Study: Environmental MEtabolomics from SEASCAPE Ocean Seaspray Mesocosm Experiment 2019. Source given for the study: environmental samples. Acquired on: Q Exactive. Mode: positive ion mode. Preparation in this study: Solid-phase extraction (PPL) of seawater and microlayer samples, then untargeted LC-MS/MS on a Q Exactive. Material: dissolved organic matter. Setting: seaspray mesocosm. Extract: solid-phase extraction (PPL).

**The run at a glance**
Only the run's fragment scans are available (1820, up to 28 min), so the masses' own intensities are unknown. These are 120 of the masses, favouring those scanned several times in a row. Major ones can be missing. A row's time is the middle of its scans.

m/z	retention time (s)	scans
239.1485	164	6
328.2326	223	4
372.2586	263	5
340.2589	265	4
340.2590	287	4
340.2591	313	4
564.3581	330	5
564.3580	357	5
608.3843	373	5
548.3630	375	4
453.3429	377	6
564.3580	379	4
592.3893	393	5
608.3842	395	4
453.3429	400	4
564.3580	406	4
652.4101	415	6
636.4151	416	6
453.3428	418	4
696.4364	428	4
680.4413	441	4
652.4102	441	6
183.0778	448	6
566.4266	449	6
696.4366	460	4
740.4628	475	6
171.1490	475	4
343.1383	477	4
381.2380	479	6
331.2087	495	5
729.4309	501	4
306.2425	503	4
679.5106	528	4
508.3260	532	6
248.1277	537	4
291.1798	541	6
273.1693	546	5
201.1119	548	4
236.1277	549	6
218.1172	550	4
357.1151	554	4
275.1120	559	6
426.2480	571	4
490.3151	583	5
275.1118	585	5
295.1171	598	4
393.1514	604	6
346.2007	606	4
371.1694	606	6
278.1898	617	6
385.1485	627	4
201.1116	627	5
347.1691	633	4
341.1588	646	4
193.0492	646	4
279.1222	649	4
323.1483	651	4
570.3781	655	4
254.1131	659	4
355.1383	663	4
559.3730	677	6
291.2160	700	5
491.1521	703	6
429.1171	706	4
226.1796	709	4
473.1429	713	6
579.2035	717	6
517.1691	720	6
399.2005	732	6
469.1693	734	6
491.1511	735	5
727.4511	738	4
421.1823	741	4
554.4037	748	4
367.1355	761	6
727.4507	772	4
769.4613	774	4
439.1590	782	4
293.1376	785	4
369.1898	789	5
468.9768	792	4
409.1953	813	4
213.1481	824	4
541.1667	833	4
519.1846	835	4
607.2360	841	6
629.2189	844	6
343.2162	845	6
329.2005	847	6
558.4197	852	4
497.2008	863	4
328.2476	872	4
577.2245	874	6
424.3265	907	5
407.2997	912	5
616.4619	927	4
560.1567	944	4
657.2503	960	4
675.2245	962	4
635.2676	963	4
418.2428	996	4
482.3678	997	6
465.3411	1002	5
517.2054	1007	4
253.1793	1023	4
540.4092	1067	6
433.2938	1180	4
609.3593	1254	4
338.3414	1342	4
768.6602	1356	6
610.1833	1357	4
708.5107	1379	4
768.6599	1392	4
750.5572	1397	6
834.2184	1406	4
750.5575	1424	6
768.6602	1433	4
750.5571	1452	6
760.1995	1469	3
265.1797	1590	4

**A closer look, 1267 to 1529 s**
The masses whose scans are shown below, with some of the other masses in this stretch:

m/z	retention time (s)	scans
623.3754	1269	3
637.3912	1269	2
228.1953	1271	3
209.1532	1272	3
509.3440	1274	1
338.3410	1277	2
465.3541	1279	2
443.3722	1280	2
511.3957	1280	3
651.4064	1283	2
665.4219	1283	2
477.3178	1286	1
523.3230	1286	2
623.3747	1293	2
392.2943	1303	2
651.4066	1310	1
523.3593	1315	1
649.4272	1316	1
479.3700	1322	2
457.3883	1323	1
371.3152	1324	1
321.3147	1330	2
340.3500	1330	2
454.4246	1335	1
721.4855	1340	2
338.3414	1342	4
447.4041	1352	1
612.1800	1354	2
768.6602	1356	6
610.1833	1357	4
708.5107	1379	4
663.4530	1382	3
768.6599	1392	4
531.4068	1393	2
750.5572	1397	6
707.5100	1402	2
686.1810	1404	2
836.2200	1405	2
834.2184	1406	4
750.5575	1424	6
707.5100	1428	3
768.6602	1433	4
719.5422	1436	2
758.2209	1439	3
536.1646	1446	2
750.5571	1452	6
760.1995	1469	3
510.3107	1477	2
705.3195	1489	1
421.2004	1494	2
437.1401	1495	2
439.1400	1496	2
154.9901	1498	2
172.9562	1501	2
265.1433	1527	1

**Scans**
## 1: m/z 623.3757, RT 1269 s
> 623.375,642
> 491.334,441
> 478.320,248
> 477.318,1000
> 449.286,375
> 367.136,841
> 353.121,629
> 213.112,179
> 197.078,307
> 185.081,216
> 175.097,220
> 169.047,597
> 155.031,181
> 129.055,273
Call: Best ion formula, uncertain: C32H56NaO10+.
Peaks:
- 129.055: C6H9O3+
- 155.031: C5H8NaO4+
- 169.047: C6H10NaO4+
- 175.097: C8H15O4+
- 185.081: C9H13O4+
- 197.078: C8H14NaO4+
- 213.112: C11H17O4+
- 353.121: C15H22NaO8+
- 367.136: C16H24NaO8+
- 449.286: C24H42NaO6+
- 477.318: C26H46NaO6+
- 491.334: C27H48NaO6+
- 623.375: C32H56NaO10+ precursor

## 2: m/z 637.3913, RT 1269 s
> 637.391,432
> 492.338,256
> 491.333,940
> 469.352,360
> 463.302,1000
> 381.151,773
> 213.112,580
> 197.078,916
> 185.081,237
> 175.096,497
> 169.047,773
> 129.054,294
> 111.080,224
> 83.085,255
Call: Best ion formula, uncertain: C33H58NaO10+.
Peaks:
- 83.085: C6H11+
- 111.080: C7H11O+
- 129.054: C6H9O3+
- 169.047: C6H10NaO4+
- 175.096: C8H15O4+
- 185.081: C9H13O4+
- 197.078: C8H14NaO4+
- 213.112: C11H17O4+
- 381.151: C17H26NaO8+
- 463.302: C25H44NaO6+
- 469.352: C27H49O6+
- 491.333: C27H48NaO6+
- 637.391: C33H58NaO10+ precursor

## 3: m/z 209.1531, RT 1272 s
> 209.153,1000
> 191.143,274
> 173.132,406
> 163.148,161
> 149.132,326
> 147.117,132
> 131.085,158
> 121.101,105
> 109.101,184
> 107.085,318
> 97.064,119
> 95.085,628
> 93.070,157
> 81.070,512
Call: The ion is C13H21O2+.
Peaks:
- 81.070: C6H9+
- 93.070: C7H9+
- 95.085: C7H11+
- 97.064: C6H9O+
- 107.085: C8H11+
- 109.101: C8H13+
- 121.101: C9H13+ (loss of C4H8O2)
- 131.085: C10H11+
- 147.117: C11H15+ (loss of C2H6O2)
- 149.132: C11H17+ (loss of C2H4O2)
- 163.148: C12H19+ (loss of CH2O2)
- 173.132: C13H17+ (loss of 2 H2O)
- 191.143: C13H19O+ (loss of H2O)
- 209.153: C13H21O2+ precursor

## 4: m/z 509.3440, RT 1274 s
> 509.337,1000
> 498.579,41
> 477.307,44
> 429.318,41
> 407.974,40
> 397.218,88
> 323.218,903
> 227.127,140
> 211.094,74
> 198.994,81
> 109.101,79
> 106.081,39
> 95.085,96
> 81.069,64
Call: Ranked ion formulas (unconfirmed): C27H50NaO7+ 0.50. If right, neutral C27H50O7, [M+Na]+. Under C27H50NaO7+: peaks explained: 429.318 C22H46NaO6+, 397.218 C19H34NaO7+, 323.218 C17H32NaO4+, 227.127 C12H19O4+, 211.094 C9H16NaO4+, 109.101 C8H13+, 95.085 C7H11+, 81.069 C6H9+.

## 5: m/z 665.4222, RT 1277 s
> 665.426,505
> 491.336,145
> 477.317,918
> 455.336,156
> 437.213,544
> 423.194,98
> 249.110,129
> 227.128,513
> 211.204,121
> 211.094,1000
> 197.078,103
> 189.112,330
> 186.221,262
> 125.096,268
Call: Best ion formula, uncertain: C35H62NaO10+.
Peaks:
- 125.096: C8H13O+
- 189.112: C9H17O4+
- 197.078: C8H14NaO4+
- 211.094: C9H16NaO4+
- 227.128: C12H19O4+
- 249.110: C12H18NaO4+
- 437.213: C21H34NaO8+
- 455.336: C26H47O6+
- 477.317: C26H46NaO6+
- 491.336: C29H47O6+
- 665.426: C35H62NaO10+ precursor

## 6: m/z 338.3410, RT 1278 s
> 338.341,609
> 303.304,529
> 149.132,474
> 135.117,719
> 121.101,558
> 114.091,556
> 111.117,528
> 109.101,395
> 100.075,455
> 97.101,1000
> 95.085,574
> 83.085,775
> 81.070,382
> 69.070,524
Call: Ion C22H44NO+, likely [M+H]+ of C22H43NO; structure open.
Peaks:
- 69.070: C5H9+
- 81.070: C6H9+
- 83.085: C6H11+
- 95.085: C7H11+
- 97.101: C7H13+
- 100.075: C5H10NO+
- 109.101: C8H13+
- 111.117: C8H15+
- 114.091: C6H12NO+
- 121.101: C9H13+
- 135.117: C10H15+
- 149.132: C11H17+
- 303.304: C22H39+ (loss of H2O + NH3)
- 338.341: C22H44NO+ precursor

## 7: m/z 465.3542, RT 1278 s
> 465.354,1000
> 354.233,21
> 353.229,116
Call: Ion C26H50NaO5+, likely [M+Na]+ of C26H50O5; structure open. Likely class: Fatty Acyls.
Peaks:
- 353.229: C18H34NaO5+
- 465.354: C26H50NaO5+ precursor

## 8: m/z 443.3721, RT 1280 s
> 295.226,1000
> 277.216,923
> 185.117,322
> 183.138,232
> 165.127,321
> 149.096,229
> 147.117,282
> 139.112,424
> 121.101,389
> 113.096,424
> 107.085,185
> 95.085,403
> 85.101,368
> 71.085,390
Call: Appears at about the same time as scan 7, and the two masses fit one molecule, C26H50O5, as [M+Na]+ there and [M+H]+ here. So this ion is probably C26H51O5+.
Peaks:
- 71.085: C5H11+
- 85.101: C6H13+
- 95.085: C7H11+
- 107.085: C8H11+
- 113.096: C7H13O+
- 121.101: C9H13+
- 139.112: C9H15O+
- 147.117: C11H15+
- 149.096: C10H13O+
- 165.127: C11H17O+
- 183.138: C11H19O2+
- 185.117: C10H17O3+

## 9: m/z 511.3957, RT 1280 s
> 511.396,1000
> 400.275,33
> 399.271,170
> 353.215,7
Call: The ion is C28H56NaO6+.
Peaks:
- 399.271: C20H40NaO6+
- 511.396: C28H56NaO6+ precursor

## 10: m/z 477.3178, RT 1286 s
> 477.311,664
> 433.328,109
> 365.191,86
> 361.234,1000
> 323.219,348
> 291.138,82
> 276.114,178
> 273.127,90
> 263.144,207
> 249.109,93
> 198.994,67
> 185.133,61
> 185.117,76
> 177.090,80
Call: Neutral losses: CO2 to 433.328.

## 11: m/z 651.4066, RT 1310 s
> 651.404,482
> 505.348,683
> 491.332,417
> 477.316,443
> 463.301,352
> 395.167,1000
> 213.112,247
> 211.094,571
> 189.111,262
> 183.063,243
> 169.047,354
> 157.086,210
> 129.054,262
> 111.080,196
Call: Best ion formula, uncertain: C34H60NaO10+.
Peaks:
- 111.080: C7H11O+
- 129.054: C6H9O3+
- 157.086: C8H13O3+
- 169.047: C6H10NaO4+
- 183.063: C7H12NaO4+
- 189.111: C9H17O4+
- 211.094: C9H16NaO4+
- 213.112: C11H17O4+
- 395.167: C18H28NaO8+
- 463.301: C25H44NaO6+
- 477.316: C26H46NaO6+
- 491.332: C27H48NaO6+
- 505.348: C28H50NaO6+
- 651.404: C34H60NaO10+ precursor

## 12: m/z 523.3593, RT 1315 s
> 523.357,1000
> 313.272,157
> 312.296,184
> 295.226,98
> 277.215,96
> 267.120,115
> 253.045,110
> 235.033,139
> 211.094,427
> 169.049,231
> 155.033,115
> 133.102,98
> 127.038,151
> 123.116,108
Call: Best ion formula, uncertain: C28H52NaO7+.
Peaks:
- 123.116: C9H15+
- 127.038: C6H7O3+
- 133.102: C10H13+
- 155.033: C7H7O4+
- 169.049: C8H9O4+
- 211.094: C9H16NaO4+
- 267.120: C12H20NaO5+
- 277.215: C18H29O2+
- 295.226: C18H31O3+
- 313.272: C19H37O3+
- 523.357: C28H52NaO7+ precursor

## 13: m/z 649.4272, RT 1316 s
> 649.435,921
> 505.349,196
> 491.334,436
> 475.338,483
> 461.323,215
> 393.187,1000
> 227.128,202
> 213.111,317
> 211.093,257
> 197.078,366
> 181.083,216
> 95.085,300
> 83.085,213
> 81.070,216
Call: Ranked ion formulas (unconfirmed): C35H62NaO9+ 0.33. Low-mass fragments fit 95.085 C7H11+, 83.085 C6H11+, 81.070 C6H9+.

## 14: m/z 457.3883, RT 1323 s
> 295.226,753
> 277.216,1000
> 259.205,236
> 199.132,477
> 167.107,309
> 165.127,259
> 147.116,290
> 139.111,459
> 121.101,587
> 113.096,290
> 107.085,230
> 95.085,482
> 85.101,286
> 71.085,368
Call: Best ion formula, uncertain: C27H53O5+. Another ion of the same compound would help confirm this.
Peaks:
- 71.085: C5H11+
- 85.101: C6H13+
- 95.085: C7H11+
- 107.085: C8H11+
- 113.096: C7H13O+
- 121.101: C9H13+
- 139.111: C9H15O+
- 147.116: C11H15+
- 165.127: C11H17O+
- 167.107: C10H15O2+
- 199.132: C11H19O3+

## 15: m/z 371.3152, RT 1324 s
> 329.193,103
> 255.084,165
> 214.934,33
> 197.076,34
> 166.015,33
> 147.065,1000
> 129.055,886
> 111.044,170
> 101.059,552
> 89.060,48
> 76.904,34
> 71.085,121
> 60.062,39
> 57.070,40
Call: C22H42O4, [M+H]+: Di(2-ethylhexyl) adipate or an isomer (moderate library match). CCCCC(CC)COC(=O)CCCCC(=O)OCC(CC)CCCC.
Peaks:
- 57.070: C4H9+
- 71.085: C5H11+
- 101.059: C5H9O2+
- 111.044: C6H7O2+
- 129.055: C6H9O3+
- 147.065: C6H11O4+

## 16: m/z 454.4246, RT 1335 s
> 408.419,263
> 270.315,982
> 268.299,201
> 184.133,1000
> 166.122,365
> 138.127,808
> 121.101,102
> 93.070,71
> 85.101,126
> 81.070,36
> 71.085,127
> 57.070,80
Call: [M+H]+ of C28H55NO3; a weak lead is 10-(octadecylamino)-10-oxodecanoic acid, CCCCCCCCCCCCCCCCCCNC(=O)CCCCCCCCC(=O)O or something close to it.
Peaks:
- 57.070: C4H9+
- 71.085: C5H11+
- 85.101: C6H13+
- 93.070: C7H9+
- 121.101: C9H13+
- 138.127: C9H16N+
- 166.122: C10H16NO+
- 184.133: C10H18NO2+
- 268.299: C18H38N+
- 270.315: C18H40N+
- 408.419: C27H54NO+ (loss of CH2O2)

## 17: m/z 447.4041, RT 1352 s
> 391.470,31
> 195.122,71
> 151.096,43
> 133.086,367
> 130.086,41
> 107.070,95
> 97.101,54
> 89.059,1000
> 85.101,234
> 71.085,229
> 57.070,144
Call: [M+H]+ of C26H54O5; a weak lead is 2-[2-[2-(2-octadecoxyethoxy)ethoxy]ethoxy]ethanol, CCCCCCCCCCCCCCCCCCOCCOCCOCCOCCO or something close to it.
Peaks:
- 57.070: C4H9+
- 71.085: C5H11+
- 85.101: C6H13+
- 97.101: C7H13+
- 107.070: C4H11O3+
- 151.096: C6H15O4+
- 195.122: C8H19O5+

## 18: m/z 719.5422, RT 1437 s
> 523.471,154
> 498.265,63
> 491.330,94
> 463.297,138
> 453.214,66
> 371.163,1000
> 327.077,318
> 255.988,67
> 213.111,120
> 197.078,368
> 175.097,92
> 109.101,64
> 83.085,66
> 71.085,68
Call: Low-mass fragments fit 109.101 C8H13+, 83.085 C6H11+, 71.085 C5H11+.

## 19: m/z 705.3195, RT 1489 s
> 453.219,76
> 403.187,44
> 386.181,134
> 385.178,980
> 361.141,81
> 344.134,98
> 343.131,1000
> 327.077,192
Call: Ion C37H43F2N6O6+; neutral C37H42F2N6O6, RDBE 19; structure open.

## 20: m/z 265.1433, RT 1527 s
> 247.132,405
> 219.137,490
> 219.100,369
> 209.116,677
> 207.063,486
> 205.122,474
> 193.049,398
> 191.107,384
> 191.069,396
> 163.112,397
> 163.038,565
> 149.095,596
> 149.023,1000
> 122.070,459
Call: The ion is C15H21O4+.
Peaks:
- 149.023: C8H5O3+
- 149.095: C10H13O+
- 163.112: C11H15O+
- 191.107: C12H15O2+ (loss of C3H6O2)
- 193.049: C10H9O4+ (loss of C5H12)
- 205.122: C13H17O2+ (loss of C2H4O2)
- 209.116: C12H17O3+ (loss of C3H4O)
- 219.100: C13H15O3+ (loss of C2H6O)
- 219.137: C14H19O2+ (loss of CH2O2)
- 247.132: C15H19O3+ (loss of H2O)

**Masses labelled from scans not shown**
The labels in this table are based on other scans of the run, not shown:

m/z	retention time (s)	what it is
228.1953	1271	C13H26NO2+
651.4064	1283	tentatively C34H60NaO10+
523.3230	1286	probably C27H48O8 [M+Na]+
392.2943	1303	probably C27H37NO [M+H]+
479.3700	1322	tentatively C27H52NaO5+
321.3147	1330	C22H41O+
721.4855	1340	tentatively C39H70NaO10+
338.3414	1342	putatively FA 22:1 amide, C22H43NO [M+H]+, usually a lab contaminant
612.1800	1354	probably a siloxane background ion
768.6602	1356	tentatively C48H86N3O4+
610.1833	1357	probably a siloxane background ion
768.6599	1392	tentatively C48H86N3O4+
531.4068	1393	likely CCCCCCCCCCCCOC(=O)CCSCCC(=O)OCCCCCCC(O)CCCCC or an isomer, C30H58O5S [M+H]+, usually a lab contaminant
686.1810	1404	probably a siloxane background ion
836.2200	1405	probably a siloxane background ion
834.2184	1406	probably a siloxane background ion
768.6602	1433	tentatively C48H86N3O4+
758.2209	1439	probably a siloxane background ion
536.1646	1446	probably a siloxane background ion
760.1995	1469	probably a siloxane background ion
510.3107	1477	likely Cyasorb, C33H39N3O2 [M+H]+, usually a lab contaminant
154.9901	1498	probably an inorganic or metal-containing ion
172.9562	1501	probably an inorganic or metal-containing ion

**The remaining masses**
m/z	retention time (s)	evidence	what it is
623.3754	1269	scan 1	tentatively C32H56NaO10+
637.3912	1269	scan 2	tentatively C33H58NaO10+
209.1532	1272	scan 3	C13H21O2+
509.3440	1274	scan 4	not assigned
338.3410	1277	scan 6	probably C22H43NO [M+H]+
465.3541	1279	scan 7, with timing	probably [M+Na]+ of the molecule that gives 443.3722 (C26H50O5)
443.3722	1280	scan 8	probably C26H50O5 [M+H]+
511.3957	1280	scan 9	C28H56NaO6+
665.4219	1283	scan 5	tentatively C35H62NaO10+
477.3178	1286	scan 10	not assigned
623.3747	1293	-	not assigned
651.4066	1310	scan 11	tentatively C34H60NaO10+
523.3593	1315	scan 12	tentatively C28H52NaO7+
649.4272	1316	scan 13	not assigned
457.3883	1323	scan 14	tentatively C27H53O5+
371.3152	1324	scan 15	tentatively Di(2-ethylhexyl) adipate or an isomer, C22H42O4 [M+H]+, usually a lab contaminant
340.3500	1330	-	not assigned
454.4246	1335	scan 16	tentatively 10-(octadecylamino)-10-oxodecanoic acid or an isomer, C28H55NO3 [M+H]+, usually a lab contaminant
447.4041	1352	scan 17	tentatively 2-[2-[2-(2-octadecoxyethoxy)ethoxy]ethoxy]ethanol or an isomer, C26H54O5 [M+H]+, usually a lab contaminant
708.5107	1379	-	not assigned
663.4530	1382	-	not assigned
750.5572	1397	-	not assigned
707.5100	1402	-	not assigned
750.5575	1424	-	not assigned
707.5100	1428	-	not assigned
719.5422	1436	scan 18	not assigned
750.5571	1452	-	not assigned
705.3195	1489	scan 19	C37H43F2N6O6+
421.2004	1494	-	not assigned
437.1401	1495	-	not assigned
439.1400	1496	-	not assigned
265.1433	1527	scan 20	C15H21O4+

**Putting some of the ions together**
- At 1280 s, 2 masses probably come from one molecule, C26H50O5: 443.3722 [M+H]+ and 465.3541 [M+Na]+.